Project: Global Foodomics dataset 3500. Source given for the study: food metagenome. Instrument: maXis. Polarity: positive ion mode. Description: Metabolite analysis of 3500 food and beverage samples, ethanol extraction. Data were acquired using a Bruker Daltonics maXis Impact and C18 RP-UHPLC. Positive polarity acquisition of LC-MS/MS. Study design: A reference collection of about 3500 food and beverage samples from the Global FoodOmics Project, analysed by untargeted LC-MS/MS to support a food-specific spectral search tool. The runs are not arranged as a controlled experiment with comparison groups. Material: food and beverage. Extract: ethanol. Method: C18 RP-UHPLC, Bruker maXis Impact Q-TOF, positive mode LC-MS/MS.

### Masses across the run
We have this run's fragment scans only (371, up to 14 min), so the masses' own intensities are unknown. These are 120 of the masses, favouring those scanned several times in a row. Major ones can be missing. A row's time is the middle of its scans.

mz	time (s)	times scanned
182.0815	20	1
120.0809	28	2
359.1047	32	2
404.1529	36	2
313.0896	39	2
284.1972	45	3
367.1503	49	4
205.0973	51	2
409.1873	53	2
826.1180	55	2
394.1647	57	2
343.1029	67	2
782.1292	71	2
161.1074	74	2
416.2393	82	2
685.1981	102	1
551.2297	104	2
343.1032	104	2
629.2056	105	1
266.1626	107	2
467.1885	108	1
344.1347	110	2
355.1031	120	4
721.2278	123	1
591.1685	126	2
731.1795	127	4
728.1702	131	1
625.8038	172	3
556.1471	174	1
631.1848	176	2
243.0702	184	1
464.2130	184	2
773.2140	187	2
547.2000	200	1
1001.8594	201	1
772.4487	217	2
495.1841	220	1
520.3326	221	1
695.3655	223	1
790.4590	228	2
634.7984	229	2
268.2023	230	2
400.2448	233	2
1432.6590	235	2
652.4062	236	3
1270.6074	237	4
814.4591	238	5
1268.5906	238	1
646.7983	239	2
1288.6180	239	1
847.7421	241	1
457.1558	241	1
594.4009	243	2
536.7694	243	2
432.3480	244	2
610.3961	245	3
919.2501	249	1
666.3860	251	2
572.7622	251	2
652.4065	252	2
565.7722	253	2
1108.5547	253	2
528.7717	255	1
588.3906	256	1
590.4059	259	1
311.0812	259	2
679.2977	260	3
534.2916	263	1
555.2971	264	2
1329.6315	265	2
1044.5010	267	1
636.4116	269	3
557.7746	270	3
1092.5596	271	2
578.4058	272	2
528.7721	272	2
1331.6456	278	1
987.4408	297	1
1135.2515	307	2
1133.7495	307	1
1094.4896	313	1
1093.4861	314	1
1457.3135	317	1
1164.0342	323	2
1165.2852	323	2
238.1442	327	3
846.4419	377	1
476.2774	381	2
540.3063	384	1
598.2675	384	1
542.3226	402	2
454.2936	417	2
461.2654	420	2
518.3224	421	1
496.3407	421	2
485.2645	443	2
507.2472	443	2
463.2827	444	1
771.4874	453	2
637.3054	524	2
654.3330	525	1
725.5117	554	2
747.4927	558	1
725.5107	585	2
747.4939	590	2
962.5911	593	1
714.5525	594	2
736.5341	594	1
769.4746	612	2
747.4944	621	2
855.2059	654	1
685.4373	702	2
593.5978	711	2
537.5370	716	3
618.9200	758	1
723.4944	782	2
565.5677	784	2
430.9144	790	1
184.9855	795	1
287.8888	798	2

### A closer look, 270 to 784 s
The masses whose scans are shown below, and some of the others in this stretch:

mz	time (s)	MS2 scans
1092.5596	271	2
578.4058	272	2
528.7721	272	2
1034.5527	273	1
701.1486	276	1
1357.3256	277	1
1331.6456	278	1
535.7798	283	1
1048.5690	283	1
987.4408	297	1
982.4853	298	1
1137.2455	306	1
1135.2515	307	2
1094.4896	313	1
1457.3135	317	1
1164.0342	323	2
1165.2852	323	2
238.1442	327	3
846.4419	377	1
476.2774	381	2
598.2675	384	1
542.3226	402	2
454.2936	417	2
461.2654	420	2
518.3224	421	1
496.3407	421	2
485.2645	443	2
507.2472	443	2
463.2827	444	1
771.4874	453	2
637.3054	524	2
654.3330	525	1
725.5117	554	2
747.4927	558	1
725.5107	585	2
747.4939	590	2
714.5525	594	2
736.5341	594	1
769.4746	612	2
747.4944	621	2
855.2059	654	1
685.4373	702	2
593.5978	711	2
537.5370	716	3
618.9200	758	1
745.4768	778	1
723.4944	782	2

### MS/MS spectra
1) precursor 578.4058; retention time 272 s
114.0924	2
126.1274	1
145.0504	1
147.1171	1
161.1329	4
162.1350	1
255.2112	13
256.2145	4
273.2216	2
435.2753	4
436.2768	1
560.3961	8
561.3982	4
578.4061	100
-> Likely CC1CCC2(NC1)OC1CC3C4CCC5CC(OC6OC(CO)C(O)C(O)C6O)CCC5(C)C4CCC3(C)C1C2C or a close isomer (C33H55NO7, [M+H]+). Likely class: Steroids and steroid derivatives.
Fragment ions: 126.1274 = C8H16N+; 145.0504 = C6H9O4+; 147.1171 = C11H15+; 161.1329 = C12H17+; 255.2112 = C19H27+; 273.2216 = C19H29O+; 435.2753 = C25H39O6+; 560.3961 = C33H54NO6+ (H2O lost); 578.4061 = C33H56NO7+ precursor

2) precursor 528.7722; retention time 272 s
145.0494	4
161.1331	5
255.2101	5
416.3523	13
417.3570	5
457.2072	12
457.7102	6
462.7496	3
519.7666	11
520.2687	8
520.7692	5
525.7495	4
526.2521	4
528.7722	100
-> Fragments with one fitting formula: 161.1331 C12H17+. Formula: undetermined. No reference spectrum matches.

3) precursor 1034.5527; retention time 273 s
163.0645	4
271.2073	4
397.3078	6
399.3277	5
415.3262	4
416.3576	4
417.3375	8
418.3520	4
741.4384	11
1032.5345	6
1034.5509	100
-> The ion is C50H84NO21+. A better scan would help confirm this.

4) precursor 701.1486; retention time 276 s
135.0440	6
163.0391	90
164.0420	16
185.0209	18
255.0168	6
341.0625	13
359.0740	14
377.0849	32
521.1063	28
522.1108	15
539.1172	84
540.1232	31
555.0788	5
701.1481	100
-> [M+Na]+ of C34H30O15; best candidate, uncertain: 3,4,5-tricaffeoylquinic acid, O=C(C=Cc1ccc(O)c(O)c1)OC1CC(O)(C(=O)O)CC(OC(=O)C=Cc2ccc(O)c(O)c2)C1OC(=O)C=Cc1ccc(O)c(O)c1.
Fragment ions: 135.0440 = C8H7O2+; 163.0391 = C9H7O3+; 185.0209 = C9H6NaO3+; 341.0625 = C16H14NaO7+; 359.0740 = C16H16NaO8+; 377.0849 = C16H18NaO9+; 555.0788 = C26H19O14+; 701.1481 = C34H30NaO15+ precursor
Possible structures for C34H30O15 [M+Na]+ (probability): 3,4,5-tricaffeoylquinic acid, O=C(C=Cc1ccc(O)c(O)c1)OC1CC(O)(C(=O)O)CC(OC(=O)C=Cc2ccc(O)c(O)c2)C1OC(=O)C=Cc1ccc(O)c(O)c1 (0.52); 1,3,5-Tricaffeoylquinic acid, O=C(C=Cc1ccc(O)c(O)c1)OC1CC(OC(=O)C=Cc2ccc(O)c(O)c2)(C(=O)O)CC(OC(=O)C=Cc2ccc(O)c(O)c2)C1O (0.11); O=C(C=Cc1ccc(O)c(O)c1)OC1CC(OC(=O)C=Cc2ccc(O)c(O)c2)(C(=O)O)CC(O)C1OC(=O)C=Cc1ccc(O)c(O)c1 (0.05); O=C(C=Cc1ccc(O)c(O)c1)OC1CCC(O)(C(=O)O)C(OC(=O)C=Cc2ccc(O)c(O)c2)C1OC(=O)C=Cc1ccc(O)c(O)c1 (0.05); other (0.27)

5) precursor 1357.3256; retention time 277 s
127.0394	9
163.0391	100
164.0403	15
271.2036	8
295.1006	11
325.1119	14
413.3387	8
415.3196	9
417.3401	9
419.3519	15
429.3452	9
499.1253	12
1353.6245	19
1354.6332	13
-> Comes out with scan 4, and together they fit one molecule, C34H30O15, as [M+Na]+ there and [2M+H]+ here. Likely 3,4,5-tricaffeoylquinic acid, O=C(C=Cc1ccc(O)c(O)c1)OC1CC(O)(C(=O)O)CC(OC(=O)C=Cc2ccc(O)c(O)c2)C1OC(=O)C=Cc1ccc(O)c(O)c1 or a close isomer (C34H30O15, [2M+H]+). This ion alone may not settle the call.
Fragment ions: 127.0394 = C6H7O3+; 163.0391 = C9H7O3+; 325.1119 = C12H21O10+; 499.1253 = C25H23O11+

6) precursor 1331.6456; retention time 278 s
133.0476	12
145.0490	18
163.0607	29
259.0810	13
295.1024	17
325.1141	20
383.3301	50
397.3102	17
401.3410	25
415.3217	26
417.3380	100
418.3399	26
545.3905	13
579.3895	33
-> Ion C61H103O31+, likely [M+H]+ of C61H102O31; structure open.
Fragment ions: 145.0490 = C6H9O4+; 163.0607 = C6H11O5+; 259.0810 = C11H15O7+; 295.1024 = C11H19O9+; 325.1141 = C12H21O10+; 383.3301 = C27H43O+; 397.3102 = C27H41O2+; 401.3410 = C27H45O2+; 415.3217 = C27H43O3+; 417.3380 = C27H45O3+

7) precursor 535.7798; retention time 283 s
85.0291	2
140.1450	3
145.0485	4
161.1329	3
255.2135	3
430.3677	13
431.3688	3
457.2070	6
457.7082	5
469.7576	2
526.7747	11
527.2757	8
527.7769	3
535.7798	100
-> Fragments with one fitting formula: 161.1329 C12H17+. Formula: undetermined. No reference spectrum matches.

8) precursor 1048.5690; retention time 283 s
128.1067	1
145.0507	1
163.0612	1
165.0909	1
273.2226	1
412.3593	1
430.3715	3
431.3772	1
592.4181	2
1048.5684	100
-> Best ion formula, uncertain: C51H86NO21+.
Fragment ions: 128.1067 = C7H14NO+; 163.0612 = C6H11O5+; 165.0909 = C10H13O2+; 273.2226 = C19H29O+; 412.3593 = C28H46NO+; 1048.5684 = C51H86NO21+ precursor

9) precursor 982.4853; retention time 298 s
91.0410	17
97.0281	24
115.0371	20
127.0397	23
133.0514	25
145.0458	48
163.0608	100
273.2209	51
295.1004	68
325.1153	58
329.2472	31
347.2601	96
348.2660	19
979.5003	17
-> The ion is C45H76NO22+.
Fragment ions: 97.0281 = C5H5O2+; 127.0397 = C6H7O3+; 163.0608 = C6H11O5+; 273.2209 = C19H29O+; 295.1004 = C21H13NO+•; 325.1153 = C15H19NO7+•; 329.2472 = C22H33O2+; 347.2601 = C25H33N+•

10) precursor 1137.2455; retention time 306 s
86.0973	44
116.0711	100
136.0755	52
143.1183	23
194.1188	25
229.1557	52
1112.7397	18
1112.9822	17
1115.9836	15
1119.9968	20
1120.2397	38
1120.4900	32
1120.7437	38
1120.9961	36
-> Fragments with one fitting formula: 143.1183 C7H15N2O+, 136.0755 C8H10NO+, 116.0711 C5H10NO2+. Formula: undetermined. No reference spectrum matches.

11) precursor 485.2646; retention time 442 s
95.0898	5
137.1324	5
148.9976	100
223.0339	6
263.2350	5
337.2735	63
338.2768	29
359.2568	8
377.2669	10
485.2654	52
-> Tentatively CCCCCC=CCC=CCCCCCCCC(=O)OCC(O)COP(=O)(O)OCC or a related isomer (C23H43O7P, [M+Na]+).
Fragment ions: 137.1324 = C10H17+; 148.9976 = C2H7NaO4P+; 223.0339 = C5H13NaO6P+; 263.2350 = C16H32NaO+; 337.2735 = C21H37O3+; 359.2568 = C21H36NaO3+; 377.2669 = C21H38NaO4+; 485.2654 = C23H43NaO7P+ precursor
Possible structures for C23H43O7P [M+Na]+ (probability): CCCCCC=CCC=CCCCCCCCC(=O)OCC(O)COP(=O)(O)OCC (0.35); CCCCCC=CCC=CCCCCCCCC(=O)OCC(O)COP(=O)(OC)OC (in silico) (0.07); other (0.58)

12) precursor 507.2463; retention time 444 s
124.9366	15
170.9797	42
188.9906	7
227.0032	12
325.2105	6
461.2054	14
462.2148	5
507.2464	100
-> Appears at about the same time as scan 11, and the two masses fit one molecule, C23H43O7P, as [M+Na]+ there and [M+2Na-H]+ here. From this scan alone: Neutral losses: C2H6O to 461.2054. Tentative formulas, best first: C25H39N4O3S2+, score 0.16. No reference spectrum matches.

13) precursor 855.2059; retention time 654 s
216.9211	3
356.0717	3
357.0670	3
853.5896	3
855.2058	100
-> Reads as siloxane background ion. A better scan would help confirm this.

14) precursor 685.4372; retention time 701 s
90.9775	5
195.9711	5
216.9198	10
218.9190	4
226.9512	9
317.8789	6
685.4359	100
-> The ion is C42H63NaO4P+. This ion alone may not settle the call.

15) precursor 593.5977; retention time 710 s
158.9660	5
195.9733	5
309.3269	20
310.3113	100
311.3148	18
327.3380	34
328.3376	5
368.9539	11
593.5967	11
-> Likely CCCCCCCCCCCCCCCCCC(=O)NCCNC(=O)CCCCCCCCCCCCCCCCC or a close isomer (C38H76N2O2, [M+H]+).
Fragment ions: 309.3269 = C20H41N2+; 310.3113 = C20H40NO+; 327.3380 = C20H43N2O+; 593.5967 = C38H77N2O2+ precursor

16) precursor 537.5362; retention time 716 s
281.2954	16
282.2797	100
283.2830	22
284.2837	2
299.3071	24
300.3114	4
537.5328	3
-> Tentatively N-[2-(hexadecanoylamino)ethyl]hexadecanamide, CCCCCCCCCCCCCCCC(=O)NCCNC(=O)CCCCCCCCCCCCCCC or a related isomer (C34H68N2O2, [M+H]+).
Fragment ions: 281.2954 = C18H37N2+; 282.2797 = C18H36NO+; 299.3071 = C18H39N2O+; 537.5328 = C34H69N2O2+ precursor

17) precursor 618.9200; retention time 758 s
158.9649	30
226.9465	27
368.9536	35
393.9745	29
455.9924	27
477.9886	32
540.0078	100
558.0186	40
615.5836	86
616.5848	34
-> Reads as inorganic or metal-containing ion. A better scan would help confirm this.

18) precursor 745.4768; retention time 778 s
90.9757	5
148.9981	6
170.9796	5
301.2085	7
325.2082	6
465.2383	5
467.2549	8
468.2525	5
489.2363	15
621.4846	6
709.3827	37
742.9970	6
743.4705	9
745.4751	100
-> The ion is C41H71NaO8P+. A better scan would help confirm this.

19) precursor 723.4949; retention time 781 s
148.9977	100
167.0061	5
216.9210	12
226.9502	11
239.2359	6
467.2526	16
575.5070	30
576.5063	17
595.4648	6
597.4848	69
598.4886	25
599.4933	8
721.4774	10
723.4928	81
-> Likely 1-palmitoyl-2-linoleoyl-glycero-3-phosphoethanol, CCCCCC=CCC=CCCCCCCCC(=O)OC(COC(=O)CCCCCCCCCCCCCCC)COP(=O)(O)OCC or a close isomer (C39H73O8P, [M+Na]+). A better scan would help confirm this.
Fragment ions: 148.9977 = C2H7NaO4P+; 467.2526 = C23H41NaO6P+; 723.4928 = C39H73NaO8P+ precursor
Possible structures for C39H73O8P [M+Na]+ (probability): 1-palmitoyl-2-linoleoyl-glycero-3-phosphoethanol, CCCCCC=CCC=CCCCCCCCC(=O)OC(COC(=O)CCCCCCCCCCCCCCC)COP(=O)(O)OCC (0.15); CCCCCC=CCC=CCCCCCCCC(=O)OC(COC(=O)C(C)CCCCCCCCCCCCC)COP(=O)(O)OCC (0.06); CCCC=CCC=CCCCCCCCC(=O)OC(COC(=O)CCCCCCCCCCCCCCCCC)COP(=O)(O)OCC (0.05); CCCCC=CCC=CCCCCCCCC(=O)OC(COC(=O)CCCCCCCCCCCCCCCC)COP(=O)(O)OCC (0.04); other (0.70)

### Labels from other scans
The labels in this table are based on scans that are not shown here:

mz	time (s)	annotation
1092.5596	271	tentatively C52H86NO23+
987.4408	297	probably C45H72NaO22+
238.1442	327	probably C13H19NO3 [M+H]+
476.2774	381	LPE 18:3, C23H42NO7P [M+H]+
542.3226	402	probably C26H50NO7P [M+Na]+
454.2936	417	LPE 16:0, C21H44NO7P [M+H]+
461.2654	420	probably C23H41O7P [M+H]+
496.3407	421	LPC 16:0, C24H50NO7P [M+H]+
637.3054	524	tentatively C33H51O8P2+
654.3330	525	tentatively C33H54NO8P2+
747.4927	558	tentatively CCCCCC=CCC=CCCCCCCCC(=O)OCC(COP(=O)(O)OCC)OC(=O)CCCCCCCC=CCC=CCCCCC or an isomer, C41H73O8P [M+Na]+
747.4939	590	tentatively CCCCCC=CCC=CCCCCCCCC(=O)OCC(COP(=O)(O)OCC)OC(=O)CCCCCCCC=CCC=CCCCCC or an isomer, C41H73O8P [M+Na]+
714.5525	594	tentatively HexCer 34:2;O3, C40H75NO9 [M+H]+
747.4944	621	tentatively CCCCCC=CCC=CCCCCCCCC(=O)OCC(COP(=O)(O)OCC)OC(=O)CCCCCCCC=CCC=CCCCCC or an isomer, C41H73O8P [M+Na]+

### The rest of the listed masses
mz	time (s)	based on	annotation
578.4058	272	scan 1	likely CC1CCC2(NC1)OC1CC3C4CCC5CC(OC6OC(CO)C(O)C(O)C6O)CCC5(C)C4CCC3(C)C1C2C or an isomer, C33H55NO7 [M+H]+
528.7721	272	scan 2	unknown
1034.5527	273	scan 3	probably C50H84NO21+
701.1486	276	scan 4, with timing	probably [M+Na]+ of the molecule that gives 1357.3256 (likely 3,4,5-tricaffeoylquinic acid or an isomer)
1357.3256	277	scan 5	likely 3,4,5-tricaffeoylquinic acid or an isomer, C34H30O15 [2M+H]+
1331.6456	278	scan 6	probably C61H102O31 [M+H]+
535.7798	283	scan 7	unknown
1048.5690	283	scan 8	tentatively C51H86NO21+
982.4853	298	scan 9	C45H76NO22+
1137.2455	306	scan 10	unknown
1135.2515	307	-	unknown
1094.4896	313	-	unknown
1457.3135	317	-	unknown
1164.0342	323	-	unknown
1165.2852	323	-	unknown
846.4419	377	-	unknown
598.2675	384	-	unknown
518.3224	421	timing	probably [M+Na]+ of the molecule that gives 496.3407 (LPC 16:0)
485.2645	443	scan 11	tentatively CCCCCC=CCC=CCCCCCCCC(=O)OCC(O)COP(=O)(O)OCC or an isomer, C23H43O7P [M+Na]+
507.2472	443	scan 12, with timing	probably [M+2Na-H]+ of the molecule that gives 485.2645 (tentatively CCCCCC=CCC=CCCCCCCCC(=O)OCC(O)COP(=O)(O)OCC or an isomer)
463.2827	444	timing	probably [M+H]+ of the molecule that gives 485.2645 (tentatively CCCCCC=CCC=CCCCCCCCC(=O)OCC(O)COP(=O)(O)OCC or an isomer)
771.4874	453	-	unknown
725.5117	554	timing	probably [M+H]+ of the molecule that gives 747.4927 (C41H73O8P)
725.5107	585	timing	probably [M+H]+ of the molecule that gives 747.4939 (C41H73O8P)
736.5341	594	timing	probably [M+Na]+ of the molecule that gives 714.5525 (tentatively HexCer 34:2;O3)
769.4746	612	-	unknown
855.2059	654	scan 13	probably a siloxane background ion
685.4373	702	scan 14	probably C42H63NaO4P+
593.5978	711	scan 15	likely CCCCCCCCCCCCCCCCCC(=O)NCCNC(=O)CCCCCCCCCCCCCCCCC or an isomer, C38H76N2O2 [M+H]+, usually a lab contaminant
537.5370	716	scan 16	tentatively N-[2-(hexadecanoylamino)ethyl]hexadecanamide or an isomer, C34H68N2O2 [M+H]+, usually a lab contaminant
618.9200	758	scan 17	probably an inorganic or metal-containing ion
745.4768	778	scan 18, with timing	probably C41H71NaO8P+, though it may just be [M+2Na-H]+ of the molecule that gives 723.4944 (C39H73O8P)
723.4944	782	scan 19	likely 1-palmitoyl-2-linoleoyl-glycero-3-phosphoethanol or an isomer, C39H73O8P [M+Na]+

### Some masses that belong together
- At 277 s, 2 masses probably come from one molecule, likely 3,4,5-tricaffeoylquinic acid or an isomer (C34H30O15): 1357.3256 [2M+H]+ and 701.1486 [M+Na]+.
- At 421 s, 2 masses probably come from one molecule, LPC 16:0 (C24H50NO7P): 496.3407 [M+H]+ and 518.3224 [M+Na]+.
- At 443 s, 3 masses probably come from one molecule, tentatively CCCCCC=CCC=CCCCCCCCC(=O)OCC(O)COP(=O)(O)OCC or an isomer (C23H43O7P): 485.2645 [M+Na]+, 463.2827 [M+H]+ and 507.2472 [M+2Na-H]+.
- At 558 s, 2 masses probably come from one molecule, tentatively CCCCCC=CCC=CCCCCCCCC(=O)OCC(COP(=O)(O)OCC)OC(=O)CCCCCCCC=CCC=CCCCCC or an isomer (C41H73O8P): 747.4927 [M+Na]+ and 725.5117 [M+H]+.
- At 590 s, 2 masses probably come from one molecule, tentatively CCCCCC=CCC=CCCCCCCCC(=O)OCC(COP(=O)(O)OCC)OC(=O)CCCCCCCC=CCC=CCCCCC or an isomer (C41H73O8P): 747.4939 [M+Na]+ and 725.5107 [M+H]+.
- At 594 s, 2 masses probably come from one molecule, tentatively HexCer 34:2;O3 (C40H75NO9): 714.5525 [M+H]+ and 736.5341 [M+Na]+.